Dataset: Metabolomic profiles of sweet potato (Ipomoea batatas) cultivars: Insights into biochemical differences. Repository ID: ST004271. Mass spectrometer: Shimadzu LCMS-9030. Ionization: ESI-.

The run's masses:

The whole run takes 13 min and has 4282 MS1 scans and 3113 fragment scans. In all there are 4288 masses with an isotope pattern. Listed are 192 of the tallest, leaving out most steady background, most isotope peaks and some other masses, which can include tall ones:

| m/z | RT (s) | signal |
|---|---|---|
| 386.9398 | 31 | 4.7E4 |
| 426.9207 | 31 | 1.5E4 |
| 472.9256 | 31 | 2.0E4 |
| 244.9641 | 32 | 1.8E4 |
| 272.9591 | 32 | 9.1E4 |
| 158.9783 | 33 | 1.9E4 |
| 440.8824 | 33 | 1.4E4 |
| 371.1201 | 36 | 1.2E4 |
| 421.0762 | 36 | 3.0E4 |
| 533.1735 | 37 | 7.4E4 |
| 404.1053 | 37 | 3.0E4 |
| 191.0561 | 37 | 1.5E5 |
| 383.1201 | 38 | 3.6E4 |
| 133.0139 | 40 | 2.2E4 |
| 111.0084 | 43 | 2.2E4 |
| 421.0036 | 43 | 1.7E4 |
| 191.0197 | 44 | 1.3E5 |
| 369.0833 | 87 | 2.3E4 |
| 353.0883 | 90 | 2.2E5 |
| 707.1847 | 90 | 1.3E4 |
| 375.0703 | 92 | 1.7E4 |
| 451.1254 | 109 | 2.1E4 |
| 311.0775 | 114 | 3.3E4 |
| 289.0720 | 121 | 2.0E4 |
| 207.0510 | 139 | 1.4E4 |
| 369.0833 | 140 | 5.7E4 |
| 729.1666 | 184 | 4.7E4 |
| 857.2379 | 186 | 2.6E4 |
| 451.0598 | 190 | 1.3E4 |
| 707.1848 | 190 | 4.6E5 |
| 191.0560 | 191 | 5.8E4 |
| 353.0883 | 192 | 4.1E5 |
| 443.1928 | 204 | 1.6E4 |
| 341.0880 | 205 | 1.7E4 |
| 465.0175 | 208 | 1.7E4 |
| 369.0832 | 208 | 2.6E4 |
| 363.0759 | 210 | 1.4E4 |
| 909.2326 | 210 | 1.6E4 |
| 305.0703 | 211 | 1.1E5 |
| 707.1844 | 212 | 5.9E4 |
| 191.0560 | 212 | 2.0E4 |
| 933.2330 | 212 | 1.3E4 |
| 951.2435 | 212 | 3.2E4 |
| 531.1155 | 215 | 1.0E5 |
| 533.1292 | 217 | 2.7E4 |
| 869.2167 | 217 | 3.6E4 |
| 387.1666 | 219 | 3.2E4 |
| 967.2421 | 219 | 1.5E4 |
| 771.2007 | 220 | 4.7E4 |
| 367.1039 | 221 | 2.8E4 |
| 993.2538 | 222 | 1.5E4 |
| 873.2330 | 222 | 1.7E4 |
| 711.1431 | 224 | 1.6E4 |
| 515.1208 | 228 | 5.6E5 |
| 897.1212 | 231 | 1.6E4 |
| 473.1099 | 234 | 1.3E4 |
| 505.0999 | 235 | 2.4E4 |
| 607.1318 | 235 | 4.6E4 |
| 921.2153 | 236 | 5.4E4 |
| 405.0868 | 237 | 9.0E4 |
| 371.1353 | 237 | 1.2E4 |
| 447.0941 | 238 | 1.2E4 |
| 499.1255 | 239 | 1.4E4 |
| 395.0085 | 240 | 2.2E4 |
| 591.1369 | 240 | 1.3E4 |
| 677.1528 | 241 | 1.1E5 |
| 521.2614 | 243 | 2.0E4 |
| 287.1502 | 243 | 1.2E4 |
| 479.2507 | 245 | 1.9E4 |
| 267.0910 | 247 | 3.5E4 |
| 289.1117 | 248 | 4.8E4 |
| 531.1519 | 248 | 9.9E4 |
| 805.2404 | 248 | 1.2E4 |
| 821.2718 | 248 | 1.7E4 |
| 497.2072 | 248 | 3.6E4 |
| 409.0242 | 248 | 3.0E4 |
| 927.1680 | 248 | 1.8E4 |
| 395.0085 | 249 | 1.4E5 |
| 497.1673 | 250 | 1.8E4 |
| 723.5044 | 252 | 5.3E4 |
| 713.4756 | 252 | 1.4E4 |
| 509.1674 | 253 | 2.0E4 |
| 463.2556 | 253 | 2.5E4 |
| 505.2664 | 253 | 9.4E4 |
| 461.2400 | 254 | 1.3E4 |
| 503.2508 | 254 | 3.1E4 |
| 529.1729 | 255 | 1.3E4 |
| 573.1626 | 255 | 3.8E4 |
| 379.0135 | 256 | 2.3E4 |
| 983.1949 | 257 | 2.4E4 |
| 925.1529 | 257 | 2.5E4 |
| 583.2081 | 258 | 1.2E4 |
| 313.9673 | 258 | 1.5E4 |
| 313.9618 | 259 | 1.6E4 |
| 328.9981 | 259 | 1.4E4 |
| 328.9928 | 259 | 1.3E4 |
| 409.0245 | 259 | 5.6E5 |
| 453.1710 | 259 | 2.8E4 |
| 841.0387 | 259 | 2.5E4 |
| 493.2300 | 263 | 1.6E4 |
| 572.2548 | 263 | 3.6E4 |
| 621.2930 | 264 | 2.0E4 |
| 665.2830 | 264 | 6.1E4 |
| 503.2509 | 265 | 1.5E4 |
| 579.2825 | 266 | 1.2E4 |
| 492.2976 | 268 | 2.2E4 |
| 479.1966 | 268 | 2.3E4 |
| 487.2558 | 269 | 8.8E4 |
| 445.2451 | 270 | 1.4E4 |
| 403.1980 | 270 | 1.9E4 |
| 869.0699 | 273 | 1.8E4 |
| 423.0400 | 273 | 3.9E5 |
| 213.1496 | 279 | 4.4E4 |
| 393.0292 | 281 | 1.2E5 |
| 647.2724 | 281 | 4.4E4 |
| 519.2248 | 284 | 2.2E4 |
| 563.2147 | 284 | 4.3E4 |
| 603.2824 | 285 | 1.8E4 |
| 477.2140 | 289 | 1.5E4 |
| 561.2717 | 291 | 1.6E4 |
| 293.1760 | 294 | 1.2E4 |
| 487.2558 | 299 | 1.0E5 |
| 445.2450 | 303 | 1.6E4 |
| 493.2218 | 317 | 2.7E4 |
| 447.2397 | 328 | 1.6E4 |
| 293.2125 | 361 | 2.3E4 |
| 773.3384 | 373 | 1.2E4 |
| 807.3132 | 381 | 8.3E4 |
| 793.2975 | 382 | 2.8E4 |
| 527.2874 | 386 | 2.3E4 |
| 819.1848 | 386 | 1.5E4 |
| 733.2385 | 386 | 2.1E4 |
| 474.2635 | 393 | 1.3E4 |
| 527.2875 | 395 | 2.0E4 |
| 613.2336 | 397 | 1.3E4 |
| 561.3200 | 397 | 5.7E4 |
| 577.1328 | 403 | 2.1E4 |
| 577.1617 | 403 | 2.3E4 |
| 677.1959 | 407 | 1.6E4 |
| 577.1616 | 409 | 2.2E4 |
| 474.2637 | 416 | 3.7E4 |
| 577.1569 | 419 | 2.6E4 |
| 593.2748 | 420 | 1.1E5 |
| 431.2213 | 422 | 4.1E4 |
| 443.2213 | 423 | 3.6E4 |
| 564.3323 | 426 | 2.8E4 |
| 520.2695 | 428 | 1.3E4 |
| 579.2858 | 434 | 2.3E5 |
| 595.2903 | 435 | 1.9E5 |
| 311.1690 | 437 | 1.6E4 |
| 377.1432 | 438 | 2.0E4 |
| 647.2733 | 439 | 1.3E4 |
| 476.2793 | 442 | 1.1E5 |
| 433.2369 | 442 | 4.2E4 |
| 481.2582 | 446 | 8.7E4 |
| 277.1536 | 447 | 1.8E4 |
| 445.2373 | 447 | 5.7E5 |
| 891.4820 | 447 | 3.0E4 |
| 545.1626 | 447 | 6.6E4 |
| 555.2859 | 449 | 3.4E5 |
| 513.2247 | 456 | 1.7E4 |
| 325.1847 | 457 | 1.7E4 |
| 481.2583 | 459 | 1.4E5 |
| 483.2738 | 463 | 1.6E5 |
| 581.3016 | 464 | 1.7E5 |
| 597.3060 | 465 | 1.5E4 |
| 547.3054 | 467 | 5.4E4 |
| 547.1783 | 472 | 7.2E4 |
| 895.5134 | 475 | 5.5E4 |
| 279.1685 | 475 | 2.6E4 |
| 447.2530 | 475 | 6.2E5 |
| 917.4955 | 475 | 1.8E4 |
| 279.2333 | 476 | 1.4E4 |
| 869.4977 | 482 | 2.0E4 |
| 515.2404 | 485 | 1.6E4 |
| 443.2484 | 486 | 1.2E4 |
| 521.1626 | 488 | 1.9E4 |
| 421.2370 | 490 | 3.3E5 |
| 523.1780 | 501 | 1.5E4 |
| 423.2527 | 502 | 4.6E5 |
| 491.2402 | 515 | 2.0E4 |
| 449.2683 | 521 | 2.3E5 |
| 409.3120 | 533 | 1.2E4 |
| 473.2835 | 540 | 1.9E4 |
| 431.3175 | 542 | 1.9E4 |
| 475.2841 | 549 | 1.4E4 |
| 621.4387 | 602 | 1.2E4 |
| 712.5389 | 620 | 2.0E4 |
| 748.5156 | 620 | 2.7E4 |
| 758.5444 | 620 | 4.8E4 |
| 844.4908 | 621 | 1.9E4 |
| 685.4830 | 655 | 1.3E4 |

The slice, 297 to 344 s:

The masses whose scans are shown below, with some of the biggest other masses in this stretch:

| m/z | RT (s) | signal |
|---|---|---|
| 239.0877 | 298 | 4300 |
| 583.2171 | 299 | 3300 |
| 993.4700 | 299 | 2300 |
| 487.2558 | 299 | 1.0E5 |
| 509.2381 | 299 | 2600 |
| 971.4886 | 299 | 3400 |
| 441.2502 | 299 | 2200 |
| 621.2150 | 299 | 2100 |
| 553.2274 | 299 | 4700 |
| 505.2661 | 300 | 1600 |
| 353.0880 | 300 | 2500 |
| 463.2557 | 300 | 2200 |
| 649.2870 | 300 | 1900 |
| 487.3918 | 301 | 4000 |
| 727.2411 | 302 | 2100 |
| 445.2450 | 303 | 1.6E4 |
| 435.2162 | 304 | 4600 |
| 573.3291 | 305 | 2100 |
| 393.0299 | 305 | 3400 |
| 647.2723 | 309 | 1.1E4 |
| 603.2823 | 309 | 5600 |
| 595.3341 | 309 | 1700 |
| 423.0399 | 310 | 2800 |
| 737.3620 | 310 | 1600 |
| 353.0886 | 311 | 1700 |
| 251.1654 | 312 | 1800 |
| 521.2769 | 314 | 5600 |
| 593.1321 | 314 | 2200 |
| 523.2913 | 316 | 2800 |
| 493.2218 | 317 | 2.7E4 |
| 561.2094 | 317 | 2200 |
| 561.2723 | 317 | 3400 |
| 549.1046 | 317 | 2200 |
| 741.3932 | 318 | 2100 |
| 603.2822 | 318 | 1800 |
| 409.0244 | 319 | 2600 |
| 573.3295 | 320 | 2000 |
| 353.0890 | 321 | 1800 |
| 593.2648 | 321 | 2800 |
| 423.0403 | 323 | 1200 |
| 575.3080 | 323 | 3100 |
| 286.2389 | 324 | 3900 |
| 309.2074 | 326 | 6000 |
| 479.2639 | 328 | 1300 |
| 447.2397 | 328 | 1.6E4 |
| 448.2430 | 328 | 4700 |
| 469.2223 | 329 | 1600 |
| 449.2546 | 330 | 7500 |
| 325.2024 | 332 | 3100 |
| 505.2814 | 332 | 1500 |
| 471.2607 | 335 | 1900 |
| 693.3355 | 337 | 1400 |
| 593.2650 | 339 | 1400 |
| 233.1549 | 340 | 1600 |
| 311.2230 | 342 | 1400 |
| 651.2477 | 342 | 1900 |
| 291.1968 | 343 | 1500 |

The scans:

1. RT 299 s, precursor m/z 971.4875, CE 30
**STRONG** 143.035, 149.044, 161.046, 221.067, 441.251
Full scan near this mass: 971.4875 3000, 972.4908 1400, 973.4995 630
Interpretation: Ion formula probably C48H75O20-. A better scan would help confirm this. Estimated probability 0.73.
Candidates for C47H74O18 [M+HCOO]-, with the chance of each:
- Purpurea glycoside A, CC1OC(OC2C(C)OC(OC3CCC4(C)C(CCC5C4CCC4(C)C(C6=CC(=O)OC6)CCC54O)C3)CC2OC2CC(OC3OC(CO)C(O)C(O)C3O)C(O)C(C)O2)CC(O)C1O (0.26)
- something else (0.74)
Assigned peaks:
- 143.035 = C6H7O4-
- 161.046 = C6H9O5-
- 221.067 = C8H13O7-
- 441.251 = C23H37O8-

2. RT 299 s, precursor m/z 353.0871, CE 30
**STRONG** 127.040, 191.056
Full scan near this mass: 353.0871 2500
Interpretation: Composition C16H17O9-; not identified further. Estimated probability 1.00.
Assigned peaks:
- 127.040 = C6H7O3-
- 191.056 = C7H11O6-

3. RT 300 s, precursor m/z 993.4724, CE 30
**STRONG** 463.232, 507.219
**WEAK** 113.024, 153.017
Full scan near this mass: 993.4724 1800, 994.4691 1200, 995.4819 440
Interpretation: Ion formula probably C48H74NaO20-. Another ion of the same compound would help confirm this. Estimated probability 0.72.
Assigned peaks:
- 113.024 = C5H5O3-
- 153.017 = C5H6NaO4-

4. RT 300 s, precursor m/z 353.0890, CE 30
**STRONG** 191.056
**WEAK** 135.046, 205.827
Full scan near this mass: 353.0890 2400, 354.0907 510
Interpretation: Likely Chlorogenic Acid, O=C(C=Cc1ccc(O)c(O)c1)OC1CC(O)(C(=O)O)CC(O)C1O or a close isomer (C16H18O9, [M-H]-). Estimated probability 0.84.
Candidates for C16H18O9 [M-H]-, with the chance of each:
- Chlorogenic Acid, O=C(C=Cc1ccc(O)c(O)c1)OC1CC(O)(C(=O)O)CC(O)C1O (0.24)
- 1-Caffeoylquinic acid, O=C(C=Cc1ccc(O)c(O)c1)OC1(C(=O)O)CC(O)C(O)C(O)C1 (0.05)
- Cryptochlorogenic acid, O=C(C=Cc1ccc(O)c(O)c1)OC1C(O)CC(O)(C(=O)O)CC1O (0.04)
- O=C(C=Cc1ccc(O)c(O)c1)OC1CC(O)CC(O)(C(=O)O)C1O (0.04)
- something else (0.63)
Assigned peaks:
- 191.056 = C7H11O6-

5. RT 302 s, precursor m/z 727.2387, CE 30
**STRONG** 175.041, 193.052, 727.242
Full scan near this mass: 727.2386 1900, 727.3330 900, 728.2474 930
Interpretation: Ion formula probably C40H39O13-. A better scan would help confirm this.

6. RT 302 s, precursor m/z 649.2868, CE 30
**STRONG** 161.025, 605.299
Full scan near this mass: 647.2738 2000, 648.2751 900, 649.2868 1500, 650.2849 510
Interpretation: Ion formula probably C33H45O13-. A better scan would help confirm this. Estimated probability 0.82.
Assigned peaks:
- 161.025 = C9H5O3-
- 605.299 = C32H45O11- (loss of CO2)

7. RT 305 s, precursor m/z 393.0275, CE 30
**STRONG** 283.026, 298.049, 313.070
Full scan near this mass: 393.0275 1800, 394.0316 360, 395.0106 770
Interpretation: Likely formula C17H14O9S ([M-H]-, ion C17H13O9S-). Estimated probability 0.99.
Assigned peaks:
- 298.049 = C16H10O6-•

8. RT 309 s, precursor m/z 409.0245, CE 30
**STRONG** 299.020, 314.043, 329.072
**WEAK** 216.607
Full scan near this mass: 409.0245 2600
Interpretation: Likely formula C17H14O10S ([M-H]-, ion C17H13O10S-). Estimated probability 0.99.
Assigned peaks:
- 314.043 = C16H10O7-•

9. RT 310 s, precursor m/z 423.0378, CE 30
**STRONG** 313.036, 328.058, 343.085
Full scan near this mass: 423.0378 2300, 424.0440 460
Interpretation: Likely formula C18H16O10S ([M-H]-, ion C18H15O10S-). Estimated probability 0.98. Likely class: Flavonoids.
Candidates for C18H16O10S [M-H]-, with the chance of each:
- Mikanin 3-O-sulfate, COc1ccc(-c2oc3cc(OC)c(OC)c(O)c3c(=O)c2OS(=O)(=O)O)cc1 (0.06)
- Quercetin 7,3',4'-trimethyl ether 3-sulfate, COc1cc(O)c2c(=O)c(OS(=O)(=O)O)c(-c3ccc(OC)c(OC)c3)oc2c1 (0.04)
- COc1ccc(-c2oc3cc(OS(=O)(=O)O)c(OC)c(O)c3c(=O)c2OC)cc1 (in silico) (0.04)
- something else (0.86)
Assigned peaks:
- 313.036 = C16H9O7-
- 328.058 = C17H12O7-•

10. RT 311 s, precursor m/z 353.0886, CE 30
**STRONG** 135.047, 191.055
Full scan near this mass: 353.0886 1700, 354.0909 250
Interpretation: [M-H]- of C16H18O9, probably Chlorogenic Acid, O=C(C=Cc1ccc(O)c(O)c1)OC1CC(O)(C(=O)O)CC(O)C1O. Estimated probability 0.78.
Candidates for C16H18O9 [M-H]-, with the chance of each:
- Chlorogenic Acid, O=C(C=Cc1ccc(O)c(O)c1)OC1CC(O)(C(=O)O)CC(O)C1O (0.78)
- Cryptochlorogenic acid, O=C(C=Cc1ccc(O)c(O)c1)OC1C(O)CC(O)(C(=O)O)CC1O (0.07)
- 1-Caffeoylquinic acid, O=C(C=Cc1ccc(O)c(O)c1)OC1(C(=O)O)CC(O)C(O)C(O)C1 (0.04)
- something else (0.11)
Assigned peaks:
- 191.055 = C7H11O6- quinate

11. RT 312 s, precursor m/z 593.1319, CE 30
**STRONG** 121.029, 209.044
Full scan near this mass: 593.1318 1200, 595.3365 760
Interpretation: Composition C30H25O13-; not identified further. A better scan would help confirm this.

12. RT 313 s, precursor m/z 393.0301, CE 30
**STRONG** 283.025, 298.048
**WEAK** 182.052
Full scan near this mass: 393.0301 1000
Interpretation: Likely formula C17H14O9S ([M-H]-, ion C17H13O9S-). Estimated probability 0.76.
Candidates for C17H14O9S [M-H]-, with the chance of each:
- Kaempferol 7,4'-dimethyl ether 3-O-sulfate, COc1ccc(-c2oc3cc(OC)cc(O)c3c(=O)c2OS(=O)(=O)O)cc1 (0.13)
- COc1ccc(-c2cc(=O)c3c(O)cc(OC)c(OS(=O)(=O)O)c3o2)cc1 (0.05)
- something else (0.82)
Assigned peaks:
- 298.048 = C16H10O6-•

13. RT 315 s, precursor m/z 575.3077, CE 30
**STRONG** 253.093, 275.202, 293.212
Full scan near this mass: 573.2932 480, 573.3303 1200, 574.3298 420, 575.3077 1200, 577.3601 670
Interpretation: Tentatively the lipid MGMG 18:3;O (C27H46O10, [M+HCOO]-). Estimated probability 0.72.
Assigned peaks:
- 253.093 = C9H17O8-
- 275.202 = C18H27O2-
- 293.212 = C18H29O3-

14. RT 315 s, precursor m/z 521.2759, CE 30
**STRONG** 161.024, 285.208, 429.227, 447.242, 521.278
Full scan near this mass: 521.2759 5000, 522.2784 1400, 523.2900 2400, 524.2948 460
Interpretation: Composition C28H41O9-; not identified further. A better scan would help confirm this. Estimated probability 0.97.
Assigned peaks:
- 161.024 = C9H5O3-
- 285.208 = C16H29O4-
- 429.227 = C25H33O6- (loss of C3H8O3)
- 521.278 = C28H41O9- (precursor)

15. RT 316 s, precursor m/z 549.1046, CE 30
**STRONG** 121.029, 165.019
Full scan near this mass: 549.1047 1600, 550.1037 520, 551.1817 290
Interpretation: [M-H]- of C28H22O12; a weak lead is O=C(O)c1ccc(C(=O)OCCOC(=O)c2ccc(C(=O)OCCOC(=O)c3ccc(C(=O)O)cc3)cc2)cc1 or something close to it. Estimated probability 0.50.
Candidates for C28H22O12 [M-H]-, with the chance of each:
- O=C(O)c1ccc(C(=O)OCCOC(=O)c2ccc(C(=O)OCCOC(=O)c3ccc(C(=O)O)cc3)cc2)cc1 (0.38)
- something else (0.62)
Assigned peaks:
- 121.029 = C7H5O2-
- 165.019 = C8H5O4-

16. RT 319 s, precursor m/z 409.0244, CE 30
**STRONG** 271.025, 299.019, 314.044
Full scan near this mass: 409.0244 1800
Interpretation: Likely formula C17H14O10S ([M-H]-, ion C17H13O10S-). Estimated probability 0.99.
Assigned peaks:
- 314.044 = C16H10O7-•

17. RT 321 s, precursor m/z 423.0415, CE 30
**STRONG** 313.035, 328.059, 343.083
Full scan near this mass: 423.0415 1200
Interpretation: Likely formula C18H16O10S ([M-H]-, ion C18H15O10S-). Estimated probability 0.98.
Candidates for C18H16O10S [M-H]-, with the chance of each:
- Mikanin 3-O-sulfate, COc1ccc(-c2oc3cc(OC)c(OC)c(O)c3c(=O)c2OS(=O)(=O)O)cc1 (0.06)
- Quercetin 7,3',4'-trimethyl ether 3-sulfate, COc1cc(O)c2c(=O)c(OS(=O)(=O)O)c(-c3ccc(OC)c(OC)c3)oc2c1 (0.04)
- COc1ccc(-c2oc3cc(OS(=O)(=O)O)c(OC)c(O)c3c(=O)c2OC)cc1 (in silico) (0.04)
- something else (0.86)
Assigned peaks:
- 313.035 = C16H9O7-
- 328.059 = C17H12O7-•
- 343.083 = C18H15O7- (loss of SO3)

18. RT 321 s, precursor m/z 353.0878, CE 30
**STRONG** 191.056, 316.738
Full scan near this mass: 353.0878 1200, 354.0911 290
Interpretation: [M-H]- of C16H18O9, probably Chlorogenic Acid, O=C(C=Cc1ccc(O)c(O)c1)OC1CC(O)(C(=O)O)CC(O)C1O. A better scan would help confirm this. Estimated probability 0.73.
Candidates for C16H18O9 [M-H]-, with the chance of each:
- Chlorogenic Acid, O=C(C=Cc1ccc(O)c(O)c1)OC1CC(O)(C(=O)O)CC(O)C1O (0.73)
- Cryptochlorogenic acid, O=C(C=Cc1ccc(O)c(O)c1)OC1C(O)CC(O)(C(=O)O)CC1O (0.06)
- 1-Caffeoylquinic acid, O=C(C=Cc1ccc(O)c(O)c1)OC1(C(=O)O)CC(O)C(O)C(O)C1 (0.03)
- something else (0.18)
Assigned peaks:
- 191.056 = C7H11O6- quinate

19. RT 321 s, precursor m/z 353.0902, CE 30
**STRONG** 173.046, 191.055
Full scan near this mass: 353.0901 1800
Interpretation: [M-H]- of C16H18O9, probably Chlorogenic Acid, O=C(C=Cc1ccc(O)c(O)c1)OC1CC(O)(C(=O)O)CC(O)C1O. A better scan would help confirm this. Estimated probability 0.70.
Candidates for C16H18O9 [M-H]-, with the chance of each:
- Chlorogenic Acid, O=C(C=Cc1ccc(O)c(O)c1)OC1CC(O)(C(=O)O)CC(O)C1O (0.70)
- Cryptochlorogenic acid, O=C(C=Cc1ccc(O)c(O)c1)OC1C(O)CC(O)(C(=O)O)CC1O (0.05)
- 1-Caffeoylquinic acid, O=C(C=Cc1ccc(O)c(O)c1)OC1(C(=O)O)CC(O)C(O)C(O)C1 (0.03)
- something else (0.22)
Assigned peaks:
- 173.046 = C7H9O5- from *C1CC(O)(C(=O)O)CC(O)C1O
- 191.055 = C7H11O6- quinate

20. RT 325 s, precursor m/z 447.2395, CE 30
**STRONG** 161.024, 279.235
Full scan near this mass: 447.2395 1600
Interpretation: Likely formula C25H36O7 ([M-H]-, ion C25H35O7-). A better scan would help confirm this. Estimated probability 0.92.
Assigned peaks:
- 161.024 = C9H5O3-

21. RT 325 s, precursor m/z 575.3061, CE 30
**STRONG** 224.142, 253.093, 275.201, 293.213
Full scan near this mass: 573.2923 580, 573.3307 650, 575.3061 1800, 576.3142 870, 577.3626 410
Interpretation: Composition C28H47O12-; not identified further. Estimated probability 0.99. Likely class: Fatty Acyls.
Assigned peaks:
- 224.142 = C13H20O3-•
- 253.093 = C9H17O8-
- 275.201 = C18H27O2-
- 293.213 = C18H29O3-

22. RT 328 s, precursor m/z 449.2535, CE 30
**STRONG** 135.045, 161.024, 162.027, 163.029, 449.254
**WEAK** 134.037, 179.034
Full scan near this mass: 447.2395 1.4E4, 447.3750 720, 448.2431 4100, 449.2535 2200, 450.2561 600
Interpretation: Likely formula C25H38O7 ([M-H]-, ion C25H37O7-). A better scan would help confirm this. Estimated probability 0.90.
Assigned peaks:
- 135.045 = C8H7O2-
- 161.024 = C9H5O3-
- 179.034 = C9H7O4-
- 449.254 = C25H37O7- (precursor)

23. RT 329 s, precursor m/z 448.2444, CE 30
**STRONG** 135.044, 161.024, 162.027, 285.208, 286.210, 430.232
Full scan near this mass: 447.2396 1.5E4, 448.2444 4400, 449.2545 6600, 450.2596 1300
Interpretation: Ion formula probably C25H35O7-. What was isolated is the M+1 isotope of that ion. Estimated probability 0.56.

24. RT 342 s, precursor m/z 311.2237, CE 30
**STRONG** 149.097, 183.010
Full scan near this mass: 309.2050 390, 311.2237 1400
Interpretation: Composition C18H31O4-; not identified further. Some main peaks are unassigned, so the spectrum may be mixed.

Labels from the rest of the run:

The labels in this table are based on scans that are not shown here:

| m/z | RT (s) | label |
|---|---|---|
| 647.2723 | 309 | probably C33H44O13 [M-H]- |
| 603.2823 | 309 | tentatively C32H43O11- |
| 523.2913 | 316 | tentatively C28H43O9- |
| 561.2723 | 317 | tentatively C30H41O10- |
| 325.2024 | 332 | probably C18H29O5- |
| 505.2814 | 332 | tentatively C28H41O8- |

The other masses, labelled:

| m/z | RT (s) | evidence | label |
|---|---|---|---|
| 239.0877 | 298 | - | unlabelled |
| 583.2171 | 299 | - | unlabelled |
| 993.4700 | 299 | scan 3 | tentatively C48H74NaO20- |
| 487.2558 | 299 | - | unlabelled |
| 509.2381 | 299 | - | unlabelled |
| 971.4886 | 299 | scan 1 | tentatively C48H75O20- |
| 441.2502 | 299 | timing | probably an in-source fragment of the molecule that gives 971.4886 (tentatively C48H75O20-) |
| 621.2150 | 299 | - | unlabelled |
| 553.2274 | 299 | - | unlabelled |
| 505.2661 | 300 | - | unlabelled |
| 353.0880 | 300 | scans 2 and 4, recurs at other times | likely Chlorogenic Acid or an isomer, C16H18O9 [M-H]- (perhaps background, or a peak's tail) |
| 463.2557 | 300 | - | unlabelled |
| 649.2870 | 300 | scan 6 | tentatively C33H45O13- |
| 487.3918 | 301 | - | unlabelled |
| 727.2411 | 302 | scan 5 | tentatively C40H39O13- |
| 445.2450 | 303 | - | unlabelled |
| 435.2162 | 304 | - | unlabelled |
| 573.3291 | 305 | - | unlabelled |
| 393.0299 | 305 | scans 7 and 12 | probably C17H14O9S [M-H]- |
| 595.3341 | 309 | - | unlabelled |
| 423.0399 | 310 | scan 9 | probably C18H16O10S [M-H]- |
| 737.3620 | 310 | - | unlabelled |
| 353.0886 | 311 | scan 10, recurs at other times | likely Chlorogenic Acid, C16H18O9 [M-H]- (perhaps background, or a peak's tail) |
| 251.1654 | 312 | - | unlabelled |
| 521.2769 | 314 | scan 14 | probably C28H41O9- |
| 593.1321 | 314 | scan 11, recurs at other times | probably C30H25O13- (perhaps background, or a peak's tail) |
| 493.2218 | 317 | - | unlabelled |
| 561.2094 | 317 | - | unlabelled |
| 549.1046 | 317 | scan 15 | tentatively O=C(O)c1ccc(C(=O)OCCOC(=O)c2ccc(C(=O)OCCOC(=O)c3ccc(C(=O)O)cc3)cc2)cc1 or an isomer, C28H22O12 [M-H]-, usually a lab contaminant |
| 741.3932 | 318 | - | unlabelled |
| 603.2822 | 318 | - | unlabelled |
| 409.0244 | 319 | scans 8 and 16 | probably C17H14O10S [M-H]- |
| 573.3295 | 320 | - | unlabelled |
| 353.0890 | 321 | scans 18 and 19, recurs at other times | likely Chlorogenic Acid, C16H18O9 [M-H]- (perhaps background, or a peak's tail) |
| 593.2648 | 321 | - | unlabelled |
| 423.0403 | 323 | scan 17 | probably C18H16O10S [M-H]- |
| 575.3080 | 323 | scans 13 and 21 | tentatively MGMG 18:3;O, C27H46O10 [M+HCOO]- |
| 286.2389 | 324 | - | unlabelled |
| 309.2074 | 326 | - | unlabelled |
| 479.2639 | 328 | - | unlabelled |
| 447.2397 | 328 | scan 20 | probably C25H36O7 [M-H]- |
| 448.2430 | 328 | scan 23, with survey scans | probably an isotope peak of 447.2397 |
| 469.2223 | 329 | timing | probably [M+Na-2H]- of the molecule that gives 447.2397 (C25H36O7) |
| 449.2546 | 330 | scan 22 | probably C25H38O7 [M-H]- |
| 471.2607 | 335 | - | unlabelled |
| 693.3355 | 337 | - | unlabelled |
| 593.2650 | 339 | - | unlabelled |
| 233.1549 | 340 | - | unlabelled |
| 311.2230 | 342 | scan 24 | probably C18H31O4- (the spectrum may be mixed) |
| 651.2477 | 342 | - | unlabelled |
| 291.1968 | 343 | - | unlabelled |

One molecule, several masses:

- At 328 s, 2 masses probably come from one molecule, C25H36O7: 447.2397 [M-H]- and 469.2223 [M+Na-2H]-.